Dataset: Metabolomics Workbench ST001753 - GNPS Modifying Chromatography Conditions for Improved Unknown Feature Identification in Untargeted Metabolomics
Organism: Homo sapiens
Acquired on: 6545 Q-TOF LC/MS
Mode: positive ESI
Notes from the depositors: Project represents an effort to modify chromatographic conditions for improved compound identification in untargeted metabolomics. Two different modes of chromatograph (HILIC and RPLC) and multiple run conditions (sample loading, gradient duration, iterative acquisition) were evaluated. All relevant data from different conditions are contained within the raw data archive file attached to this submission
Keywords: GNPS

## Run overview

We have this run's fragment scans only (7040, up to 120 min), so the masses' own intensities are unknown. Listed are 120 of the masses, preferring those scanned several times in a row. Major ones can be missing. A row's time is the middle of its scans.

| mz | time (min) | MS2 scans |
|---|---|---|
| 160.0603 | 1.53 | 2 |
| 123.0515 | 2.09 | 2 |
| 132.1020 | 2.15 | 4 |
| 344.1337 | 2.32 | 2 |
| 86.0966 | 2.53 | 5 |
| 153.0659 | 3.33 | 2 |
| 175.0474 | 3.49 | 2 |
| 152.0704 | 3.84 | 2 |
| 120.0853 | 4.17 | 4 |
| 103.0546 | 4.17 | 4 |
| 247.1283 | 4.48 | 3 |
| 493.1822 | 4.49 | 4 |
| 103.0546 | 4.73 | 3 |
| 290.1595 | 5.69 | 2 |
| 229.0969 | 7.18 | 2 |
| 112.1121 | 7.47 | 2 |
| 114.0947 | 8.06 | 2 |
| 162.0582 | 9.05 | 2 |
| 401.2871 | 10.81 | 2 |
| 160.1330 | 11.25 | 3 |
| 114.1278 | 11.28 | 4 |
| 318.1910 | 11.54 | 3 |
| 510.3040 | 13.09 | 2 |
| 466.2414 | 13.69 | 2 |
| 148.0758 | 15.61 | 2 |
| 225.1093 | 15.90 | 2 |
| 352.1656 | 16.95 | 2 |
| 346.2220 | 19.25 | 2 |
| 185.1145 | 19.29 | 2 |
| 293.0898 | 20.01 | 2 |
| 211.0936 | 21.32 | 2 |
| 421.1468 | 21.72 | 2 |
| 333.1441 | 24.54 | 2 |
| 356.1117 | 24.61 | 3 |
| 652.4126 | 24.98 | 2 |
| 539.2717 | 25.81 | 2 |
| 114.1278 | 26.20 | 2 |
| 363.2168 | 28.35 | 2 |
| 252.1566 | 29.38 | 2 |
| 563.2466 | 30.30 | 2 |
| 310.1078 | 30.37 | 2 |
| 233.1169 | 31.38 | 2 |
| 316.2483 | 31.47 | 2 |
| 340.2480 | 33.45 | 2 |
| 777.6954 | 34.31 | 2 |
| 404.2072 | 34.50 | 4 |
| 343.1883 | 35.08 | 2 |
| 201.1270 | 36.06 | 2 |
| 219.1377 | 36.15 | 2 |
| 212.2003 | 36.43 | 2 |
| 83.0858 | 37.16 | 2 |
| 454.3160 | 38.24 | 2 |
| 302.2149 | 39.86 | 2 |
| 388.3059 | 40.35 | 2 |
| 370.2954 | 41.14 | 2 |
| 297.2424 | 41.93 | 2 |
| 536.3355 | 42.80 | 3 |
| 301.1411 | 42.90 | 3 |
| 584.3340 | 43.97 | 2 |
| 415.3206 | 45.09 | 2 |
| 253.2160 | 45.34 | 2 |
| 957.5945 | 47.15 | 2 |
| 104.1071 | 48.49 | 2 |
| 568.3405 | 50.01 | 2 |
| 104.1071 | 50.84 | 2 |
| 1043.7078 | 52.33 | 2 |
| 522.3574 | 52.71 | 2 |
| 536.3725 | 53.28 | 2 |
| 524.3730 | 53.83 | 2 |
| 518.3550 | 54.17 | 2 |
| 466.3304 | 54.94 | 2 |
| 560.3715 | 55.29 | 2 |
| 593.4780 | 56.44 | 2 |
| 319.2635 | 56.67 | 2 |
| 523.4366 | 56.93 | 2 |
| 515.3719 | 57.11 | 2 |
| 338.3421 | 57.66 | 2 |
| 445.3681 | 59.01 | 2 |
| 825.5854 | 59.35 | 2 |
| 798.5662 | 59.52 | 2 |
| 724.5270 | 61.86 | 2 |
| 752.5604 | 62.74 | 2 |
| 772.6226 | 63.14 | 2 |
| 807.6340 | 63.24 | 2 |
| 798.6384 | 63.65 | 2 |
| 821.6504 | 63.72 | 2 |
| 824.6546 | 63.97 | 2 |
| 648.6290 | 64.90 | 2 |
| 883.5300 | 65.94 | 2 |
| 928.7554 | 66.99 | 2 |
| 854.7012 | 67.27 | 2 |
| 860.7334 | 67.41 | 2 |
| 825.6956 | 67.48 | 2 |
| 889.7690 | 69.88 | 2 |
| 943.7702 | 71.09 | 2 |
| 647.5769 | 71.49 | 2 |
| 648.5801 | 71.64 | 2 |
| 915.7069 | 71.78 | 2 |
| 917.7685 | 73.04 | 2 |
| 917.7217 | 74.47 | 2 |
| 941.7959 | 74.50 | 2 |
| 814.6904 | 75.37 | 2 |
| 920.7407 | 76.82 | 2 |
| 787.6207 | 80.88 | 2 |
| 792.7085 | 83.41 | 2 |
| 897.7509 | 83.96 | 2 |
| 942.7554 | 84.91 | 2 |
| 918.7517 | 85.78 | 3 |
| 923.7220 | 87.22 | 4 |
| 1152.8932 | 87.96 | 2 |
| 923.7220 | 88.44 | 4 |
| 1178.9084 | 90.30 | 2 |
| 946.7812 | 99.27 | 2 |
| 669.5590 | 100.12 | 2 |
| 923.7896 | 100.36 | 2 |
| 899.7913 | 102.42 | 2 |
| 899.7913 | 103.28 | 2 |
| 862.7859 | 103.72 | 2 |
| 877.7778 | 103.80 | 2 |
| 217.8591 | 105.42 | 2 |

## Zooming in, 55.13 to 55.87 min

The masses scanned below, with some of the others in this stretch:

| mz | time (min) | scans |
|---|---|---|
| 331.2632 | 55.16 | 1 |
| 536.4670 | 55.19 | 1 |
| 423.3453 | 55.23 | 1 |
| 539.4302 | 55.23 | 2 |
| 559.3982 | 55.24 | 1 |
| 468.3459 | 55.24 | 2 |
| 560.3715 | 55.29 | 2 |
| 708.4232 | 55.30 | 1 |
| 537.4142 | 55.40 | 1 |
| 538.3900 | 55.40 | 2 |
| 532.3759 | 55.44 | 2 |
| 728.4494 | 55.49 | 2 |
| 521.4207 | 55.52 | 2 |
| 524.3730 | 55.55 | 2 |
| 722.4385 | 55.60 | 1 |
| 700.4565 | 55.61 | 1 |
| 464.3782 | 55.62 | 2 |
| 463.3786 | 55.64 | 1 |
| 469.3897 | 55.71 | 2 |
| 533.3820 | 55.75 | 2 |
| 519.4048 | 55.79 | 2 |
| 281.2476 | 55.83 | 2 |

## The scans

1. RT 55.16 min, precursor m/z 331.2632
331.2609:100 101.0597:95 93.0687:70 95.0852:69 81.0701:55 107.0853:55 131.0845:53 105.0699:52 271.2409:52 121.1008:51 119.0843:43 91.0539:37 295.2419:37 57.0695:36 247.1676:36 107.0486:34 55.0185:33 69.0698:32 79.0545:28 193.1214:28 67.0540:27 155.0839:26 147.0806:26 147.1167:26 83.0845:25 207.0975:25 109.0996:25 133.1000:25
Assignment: Ion formula C22H35O2+; adduct and structure open. Confidence 0.99.
Assigned peaks: 331.2609 = C22H35O2+ (precursor); 295.2419 = C22H31+ loss of 2 H2O; 271.2409 = C20H31+ loss of C2H4O2; 247.1676 = C16H23O2+ loss of C6H12; 193.1214 = C12H17O2+; 147.1167 = C11H15+; 147.0806 = C10H11O+; 133.1000 = C10H13+; 131.0845 = C10H11+; 121.1008 = C9H13+; 119.0843 = C9H11+; 107.0853 = C8H11+; 107.0486 = C7H7O+; 105.0699 = C8H9+; 101.0597 = C5H9O2+; 95.0852 = C7H11+; 93.0687 = C7H9+; 91.0539 = C7H7+; 83.0845 = C6H11+; 81.0701 = C6H9+; 79.0545 = C6H7+; 69.0698 = C5H9+; 67.0540 = C5H7+; 57.0695 = C4H9+; 55.0185 = C3H3O+
Chance of each structure for C22H34O2 [M+H]+: CCCCCC=CC1(C=CCC=CCC=CCCCC(=O)O)CC1 (0.20); CCCCCC=CCC=CC1(C=CCC=CCCCC(=O)O)CC1 (0.15); CCCCCC=CCC=CC1CC1C=CCC=CCCCC(=O)O (0.12); CCCCCC=CCC=CCC=CC1(C=CCCCC(=O)O)CC1 (0.08); other (0.45)

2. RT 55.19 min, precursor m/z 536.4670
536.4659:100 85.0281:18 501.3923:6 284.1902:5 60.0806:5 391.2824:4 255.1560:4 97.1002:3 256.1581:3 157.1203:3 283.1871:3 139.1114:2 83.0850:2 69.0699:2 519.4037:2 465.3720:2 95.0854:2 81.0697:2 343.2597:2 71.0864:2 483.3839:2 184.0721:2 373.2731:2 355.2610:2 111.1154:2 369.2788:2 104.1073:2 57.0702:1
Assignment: By mass alone: 139.1114 C9H15O+, 104.1073 C5H14NO+, 97.1002 C7H13+, 95.0854 C7H11+, 85.0281 C4H5O2+, 83.0850 C6H11+, 81.0697 C6H9+, 69.0699 C5H9+, 60.0806 C3H10N+, 57.0702 C4H9+. Commonly read as 85.0281 (the acylcarnitine marker), though other structures fit.

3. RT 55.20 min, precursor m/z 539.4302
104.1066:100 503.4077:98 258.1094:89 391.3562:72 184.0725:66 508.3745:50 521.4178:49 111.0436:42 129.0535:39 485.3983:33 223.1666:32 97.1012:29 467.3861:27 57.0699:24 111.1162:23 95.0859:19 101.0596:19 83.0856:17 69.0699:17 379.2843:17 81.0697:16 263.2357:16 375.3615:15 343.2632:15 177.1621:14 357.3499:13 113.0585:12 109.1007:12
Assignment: Losses from the precursor: H2O to 521.4178, 2 H2O to 503.4077, 3 H2O to 485.3983. By mass alone: 111.1162 C8H15+, 109.1007 C8H13+, 104.1066 C5H14NO+, 101.0596 C5H9O2+, 97.1012 C7H13+, 95.0859 C7H11+, 83.0856 C6H11+, 81.0697 C6H9+, 69.0699 C5H9+, 57.0699 C4H9+. Commonly read as 104.1066 (choline), though other structures fit.

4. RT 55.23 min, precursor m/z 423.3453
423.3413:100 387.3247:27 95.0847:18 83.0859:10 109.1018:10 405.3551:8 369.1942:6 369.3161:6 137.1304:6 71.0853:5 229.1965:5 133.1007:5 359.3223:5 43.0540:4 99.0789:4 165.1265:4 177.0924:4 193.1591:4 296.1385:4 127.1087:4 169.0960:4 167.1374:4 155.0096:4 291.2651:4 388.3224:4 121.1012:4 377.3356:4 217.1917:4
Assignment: Tentative formulas, best first: C26H47O4+, score 0.29. Losses from the precursor: 2 H2O to 387.3247. By mass alone: 133.1007 C10H13+, 121.1012 C9H13+, 95.0847 C7H11+, 83.0859 C6H11+, 71.0853 C5H11+, 43.0540 C3H7+.

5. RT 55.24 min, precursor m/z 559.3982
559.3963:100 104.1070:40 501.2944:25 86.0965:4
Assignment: By mass alone: 104.1070 C5H14NO+, 86.0965 C5H12N+. Commonly read as 104.1070 (choline), though other structures fit.

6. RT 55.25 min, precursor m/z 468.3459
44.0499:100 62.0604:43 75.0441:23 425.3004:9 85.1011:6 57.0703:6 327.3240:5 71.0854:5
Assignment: Tentative formulas, best first: C23H51NO6P+, score 0.28. By mass alone: 85.1011 C6H13+, 75.0441 C3H7O2+, 62.0604 C2H8NO+, 57.0703 C4H9+, 44.0499 C2H6N+.

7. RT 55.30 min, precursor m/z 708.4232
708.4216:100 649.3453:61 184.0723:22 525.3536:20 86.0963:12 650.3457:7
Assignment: Ion formula probably C36H64NNaO9P+. Confidence 0.65.
Assigned peaks: 708.4216 = C36H64NNaO9P+ (precursor); 649.3453 = C33H55NaO9P+ loss of C3H9N; 86.0963 = C5H12N+
Chance of each structure for C36H64NO9P [M+Na]+: CCCCCCCCCCCCCCCC(=O)OCC(COP(=O)([O-])OCC[N+](C)(C)C)OC(=O)CCCCCOc1ccccc1 (in silico) (0.13); other (0.87)

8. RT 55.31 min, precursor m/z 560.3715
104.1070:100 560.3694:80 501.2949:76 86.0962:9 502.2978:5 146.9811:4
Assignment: Likely formula C27H56NO7P ([M+Na]+, ion C27H56NNaO7P+). Confidence 0.97. Likely class: Glycerophospholipids.
Assigned peaks: 560.3694 = C27H56NNaO7P+ (precursor); 501.2949 = C24H47NaO7P+ loss of C3H9N; 146.9811 = C2H5NaO4P+; 104.1070 = C5H14NO+; 86.0962 = C5H12N+

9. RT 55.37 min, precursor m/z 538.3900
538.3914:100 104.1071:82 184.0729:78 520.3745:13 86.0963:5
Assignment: By mass alone: 104.1071 C5H14NO+, 86.0963 C5H12N+. Commonly read as 104.1071 (choline), though other structures fit.

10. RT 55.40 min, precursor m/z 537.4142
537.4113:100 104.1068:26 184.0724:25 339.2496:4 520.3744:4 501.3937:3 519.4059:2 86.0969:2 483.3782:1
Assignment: Losses from the precursor: 2 H2O to 501.3937. By mass alone: 104.1068 C5H14NO+, 86.0969 C5H12N+. Commonly read as 104.1068 (choline), though other structures fit.

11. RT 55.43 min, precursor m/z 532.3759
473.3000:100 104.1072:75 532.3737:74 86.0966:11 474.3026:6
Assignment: Lipid LPC O-18:0 (C26H56NO6P, [M+Na]+), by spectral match.
Assigned peaks: 532.3737 = C26H56NNaO6P+ (precursor); 473.3000 = C23H47NaO6P+ loss of C3H9N; 104.1072 = C5H14NO+; 86.0966 = C5H12N+

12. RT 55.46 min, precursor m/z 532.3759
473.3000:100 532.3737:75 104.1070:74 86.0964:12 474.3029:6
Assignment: C26H56NO6P, seen as [M+Na]+: LPC O-18:0.
Assigned peaks: 532.3737 = C26H56NNaO6P+ (precursor); 473.3000 = C23H47NaO6P+ loss of C3H9N; 104.1070 = C5H14NO+; 86.0964 = C5H12N+

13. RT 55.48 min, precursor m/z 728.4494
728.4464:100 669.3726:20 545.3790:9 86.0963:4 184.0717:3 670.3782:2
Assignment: A weak lead: PC 28:2;O2, C36H68NO10P, [M+Na]+. Confidence 0.52.
Assigned peaks: 728.4464 = C36H68NNaO10P+ (precursor); 669.3726 = C33H59NaO10P+ loss of C3H9N; 86.0963 = C5H12N+

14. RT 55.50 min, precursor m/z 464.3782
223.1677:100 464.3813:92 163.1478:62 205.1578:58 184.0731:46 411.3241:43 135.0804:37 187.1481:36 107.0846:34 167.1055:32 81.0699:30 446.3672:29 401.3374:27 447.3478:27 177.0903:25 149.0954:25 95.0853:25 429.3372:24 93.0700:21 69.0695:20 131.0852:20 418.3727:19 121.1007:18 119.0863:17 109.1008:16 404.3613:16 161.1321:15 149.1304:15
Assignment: Tentative formulas, best first: C25H54NO4S+, score 0.09. Losses from the precursor: H2O to 446.3672, CH2O2 to 418.3727. By mass alone: 163.1478 C12H19+, 161.1321 C12H17+, 135.0804 C9H11O+, 131.0852 C10H11+, 121.1007 C9H13+, 109.1008 C8H13+, 107.0846 C8H11+, 95.0853 C7H11+, 93.0700 C7H9+, 81.0699 C6H9+, 69.0695 C5H9+.

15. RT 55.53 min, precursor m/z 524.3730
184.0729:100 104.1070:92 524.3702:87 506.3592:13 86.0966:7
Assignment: Fragments are those of a lysophosphatidylcholine. Mass fits LPC 18:0, C26H54NO7P, as [M+H]+.
Assigned peaks: 524.3702 = C26H55NO7P+ (precursor); 506.3592 = C26H53NO6P+ loss of H2O; 184.0729 = C5H15NO4P+; 104.1070 = C5H14NO+; 86.0966 = C5H12N+

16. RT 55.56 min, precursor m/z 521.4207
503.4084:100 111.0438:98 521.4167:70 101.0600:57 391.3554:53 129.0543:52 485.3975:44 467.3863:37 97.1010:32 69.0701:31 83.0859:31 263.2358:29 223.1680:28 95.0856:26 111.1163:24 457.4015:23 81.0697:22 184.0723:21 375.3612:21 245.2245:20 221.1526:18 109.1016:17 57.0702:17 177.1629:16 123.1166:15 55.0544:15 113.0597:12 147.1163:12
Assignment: Formula only (level 4): ion C32H57O5+; adduct uncertain.
Assigned peaks: 521.4167 = C32H57O5+ (precursor); 503.4084 = C32H55O4+ loss of H2O; 485.3975 = C32H53O3+ loss of 2 H2O; 467.3863 = C32H51O2+ loss of 3 H2O; 457.4015 = C31H53O2+ loss of CH2O2 + H2O; 391.3554 = C26H47O2+; 375.3612 = C26H47O+; 263.2358 = C18H31O+; 223.1680 = C14H23O2+; 221.1526 = C14H21O2+; 177.1629 = C13H21+; 147.1163 = C11H15+; 129.0543 = C6H9O3+; 123.1166 = C9H15+; 113.0597 = C6H9O2+; 111.1163 = C8H15+; 111.0438 = C6H7O2+; 109.1016 = C8H13+; 101.0600 = C5H9O2+; 97.1010 = C7H13+; 95.0856 = C7H11+; 83.0859 = C6H11+; 81.0697 = C6H9+; 69.0701 = C5H9+; 57.0702 = C4H9+; 55.0544 = C4H7+

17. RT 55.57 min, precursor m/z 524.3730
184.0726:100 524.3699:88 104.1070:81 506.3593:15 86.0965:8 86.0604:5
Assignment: lysophosphatidylcholine; LPC 18:0; C26H54NO7P; [M+H]+.
Assigned peaks: 524.3699 = C26H55NO7P+ (precursor); 506.3593 = C26H53NO6P+ loss of H2O; 184.0726 = C5H15NO4P+; 104.1070 = C5H14NO+; 86.0965 = C5H12N+; 86.0604 = C4H8NO+

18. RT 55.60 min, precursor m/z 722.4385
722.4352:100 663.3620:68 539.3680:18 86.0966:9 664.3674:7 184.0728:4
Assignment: Losses from the precursor: C3H9N to 663.3620. By mass alone: 86.0966 C5H12N+.

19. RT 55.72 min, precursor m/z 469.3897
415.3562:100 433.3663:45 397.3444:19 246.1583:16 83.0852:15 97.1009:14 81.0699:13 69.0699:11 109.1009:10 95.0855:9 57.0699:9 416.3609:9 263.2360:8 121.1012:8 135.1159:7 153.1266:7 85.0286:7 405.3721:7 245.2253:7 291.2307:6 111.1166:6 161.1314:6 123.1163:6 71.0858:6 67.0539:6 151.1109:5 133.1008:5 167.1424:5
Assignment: Tentative formulas, best first: C28H53O5+, score 0.61. The first would be C28H52O5 as [M+H]+. If C28H53O5+: peaks explained: 433.3663 C28H49O3+, 415.3562 C28H47O2+, 405.3721 C27H49O2+, 397.3444 C28H45O+, 263.2360 C18H31O+, 245.2253 C18H29+, 167.1424 C11H19O+, 161.1314 C12H17+, 153.1266 C10H17O+, 151.1109 C10H15O+, 135.1159 C10H15+, 133.1008 C10H13+, 123.1163 C9H15+, 121.1012 C9H13+, 111.1166 C8H15+, 109.1009 C8H13+, 97.1009 C7H13+, 95.0855 C7H11+, 85.0286 C4H5O2+, 83.0852 C6H11+, 81.0699 C6H9+, 71.0858 C5H11+, 69.0699 C5H9+, 67.0539 C5H7+, 57.0699 C4H9+. Losses from the precursor: 2 H2O to 433.3663, 3 H2O to 415.3562.

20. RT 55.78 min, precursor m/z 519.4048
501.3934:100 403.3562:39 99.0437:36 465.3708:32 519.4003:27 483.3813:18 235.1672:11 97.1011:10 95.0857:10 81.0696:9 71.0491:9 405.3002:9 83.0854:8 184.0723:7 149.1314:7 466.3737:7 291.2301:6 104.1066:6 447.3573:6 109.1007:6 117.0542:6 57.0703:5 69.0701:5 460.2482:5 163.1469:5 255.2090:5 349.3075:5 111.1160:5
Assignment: Ion formula C32H55O5+; adduct and structure open. Confidence 0.96.
Assigned peaks: 519.4003 = C32H55O5+ (precursor); 501.3934 = C32H53O4+ loss of H2O; 483.3813 = C32H51O3+ loss of 2 H2O; 465.3708 = C32H49O2+ loss of 3 H2O; 405.3002 = C25H41O4+; 403.3562 = C27H47O2+; 291.2301 = C19H31O2+; 255.2090 = C19H27+; 163.1469 = C12H19+; 149.1314 = C11H17+; 117.0542 = C5H9O3+; 111.1160 = C8H15+; 109.1007 = C8H13+; 99.0437 = C5H7O2+; 97.1011 = C7H13+; 95.0857 = C7H11+; 83.0854 = C6H11+; 81.0696 = C6H9+; 71.0491 = C4H7O+; 69.0701 = C5H9+; 57.0703 = C4H9+

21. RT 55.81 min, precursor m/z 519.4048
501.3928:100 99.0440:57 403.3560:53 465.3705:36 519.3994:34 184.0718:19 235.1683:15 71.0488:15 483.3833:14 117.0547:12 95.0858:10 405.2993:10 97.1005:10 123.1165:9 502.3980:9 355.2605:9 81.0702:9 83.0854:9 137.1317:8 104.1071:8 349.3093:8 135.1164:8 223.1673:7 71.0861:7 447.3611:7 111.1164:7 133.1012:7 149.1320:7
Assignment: Ion formula C32H55O5+; adduct and structure open. Confidence 0.96.
Assigned peaks: 519.3994 = C32H55O5+ (precursor); 501.3928 = C32H53O4+ loss of H2O; 483.3833 = C32H51O3+ loss of 2 H2O; 465.3705 = C32H49O2+ loss of 3 H2O; 447.3611 = C32H47O+; 405.2993 = C25H41O4+; 403.3560 = C27H47O2+; 349.3093 = C23H41O2+; 235.1683 = C15H23O2+; 149.1320 = C11H17+; 137.1317 = C10H17+; 135.1164 = C10H15+; 133.1012 = C10H13+; 123.1165 = C9H15+; 117.0547 = C5H9O3+; 111.1164 = C8H15+; 99.0440 = C5H7O2+; 97.1005 = C7H13+; 95.0858 = C7H11+; 83.0854 = C6H11+; 81.0702 = C6H9+; 71.0861 = C5H11+; 71.0488 = C4H7O+

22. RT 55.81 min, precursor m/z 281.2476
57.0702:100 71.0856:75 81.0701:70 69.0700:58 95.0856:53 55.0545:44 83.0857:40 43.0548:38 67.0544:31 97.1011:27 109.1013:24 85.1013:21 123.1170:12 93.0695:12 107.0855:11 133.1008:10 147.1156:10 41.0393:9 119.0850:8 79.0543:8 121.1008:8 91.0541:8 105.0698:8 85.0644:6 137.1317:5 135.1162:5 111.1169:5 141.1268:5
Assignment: Ion formula C18H33O2+; adduct and structure open. Confidence 1.00. Likely class: Fatty Acyls.
Assigned peaks: 147.1156 = C11H15+; 141.1268 = C9H17O+; 137.1317 = C10H17+; 135.1162 = C10H15+; 133.1008 = C10H13+; 123.1170 = C9H15+; 121.1008 = C9H13+; 119.0850 = C9H11+; 111.1169 = C8H15+; 109.1013 = C8H13+; 107.0855 = C8H11+; 105.0698 = C8H9+; 97.1011 = C7H13+; 95.0856 = C7H11+; 93.0695 = C7H9+; 91.0541 = C7H7+; 85.1013 = C6H13+; 85.0644 = C5H9O+; 83.0857 = C6H11+; 81.0701 = C6H9+; 79.0543 = C6H7+; 71.0856 = C5H11+; 69.0700 = C5H9+; 67.0544 = C5H7+; 57.0702 = C4H9+; 55.0545 = C4H7+; 43.0548 = C3H7+; 41.0393 = C3H5+

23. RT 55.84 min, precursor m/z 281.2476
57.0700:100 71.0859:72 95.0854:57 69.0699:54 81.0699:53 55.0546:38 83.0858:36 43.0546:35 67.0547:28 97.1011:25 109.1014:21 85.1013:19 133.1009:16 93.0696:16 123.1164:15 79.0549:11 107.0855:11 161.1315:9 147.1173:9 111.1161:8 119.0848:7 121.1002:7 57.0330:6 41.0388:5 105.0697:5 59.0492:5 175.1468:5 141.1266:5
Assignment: Ion formula C18H33O2+; adduct and structure open. Confidence 1.00. Likely class: Fatty Acyls.
Assigned peaks: 147.1173 = C11H15+; 141.1266 = C9H17O+; 133.1009 = C10H13+; 123.1164 = C9H15+; 121.1002 = C9H13+; 119.0848 = C9H11+; 111.1161 = C8H15+; 109.1014 = C8H13+; 107.0855 = C8H11+; 105.0697 = C8H9+; 97.1011 = C7H13+; 95.0854 = C7H11+; 93.0696 = C7H9+; 85.1013 = C6H13+; 83.0858 = C6H11+; 81.0699 = C6H9+; 79.0549 = C6H7+; 71.0859 = C5H11+; 69.0699 = C5H9+; 67.0547 = C5H7+; 59.0492 = C3H7O+; 57.0700 = C4H9+; 57.0330 = C3H5O+; 55.0546 = C4H7+; 43.0546 = C3H7+; 41.0388 = C3H5+

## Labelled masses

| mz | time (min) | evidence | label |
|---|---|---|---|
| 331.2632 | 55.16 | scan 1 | C22H35O2+ |
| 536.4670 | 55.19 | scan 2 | no label |
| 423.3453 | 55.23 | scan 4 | no label |
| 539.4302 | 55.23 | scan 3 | no label |
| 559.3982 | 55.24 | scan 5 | no label |
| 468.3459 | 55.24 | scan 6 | no label |
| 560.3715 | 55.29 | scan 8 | probably C27H56NO7P [M+Na]+ |
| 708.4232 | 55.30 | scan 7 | tentatively C36H64NNaO9P+ |
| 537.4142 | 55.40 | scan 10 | no label |
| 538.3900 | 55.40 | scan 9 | no label |
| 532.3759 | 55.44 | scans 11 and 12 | putatively LPC O-18:0, C26H56NO6P [M+Na]+ |
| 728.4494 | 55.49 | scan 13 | tentatively PC 28:2;O2, C36H68NO10P [M+Na]+ |
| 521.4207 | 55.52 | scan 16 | C32H57O5+ |
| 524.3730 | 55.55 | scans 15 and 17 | LPC 18:0, C26H54NO7P [M+H]+ |
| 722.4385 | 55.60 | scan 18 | no label |
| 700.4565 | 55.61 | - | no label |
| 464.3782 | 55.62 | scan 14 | no label |
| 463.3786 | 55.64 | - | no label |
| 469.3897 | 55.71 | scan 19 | no label |
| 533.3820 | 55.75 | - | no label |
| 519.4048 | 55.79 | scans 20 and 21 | C32H55O5+ |
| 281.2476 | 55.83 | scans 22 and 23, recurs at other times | C18H33O2+ (perhaps background, or a peak's tail) |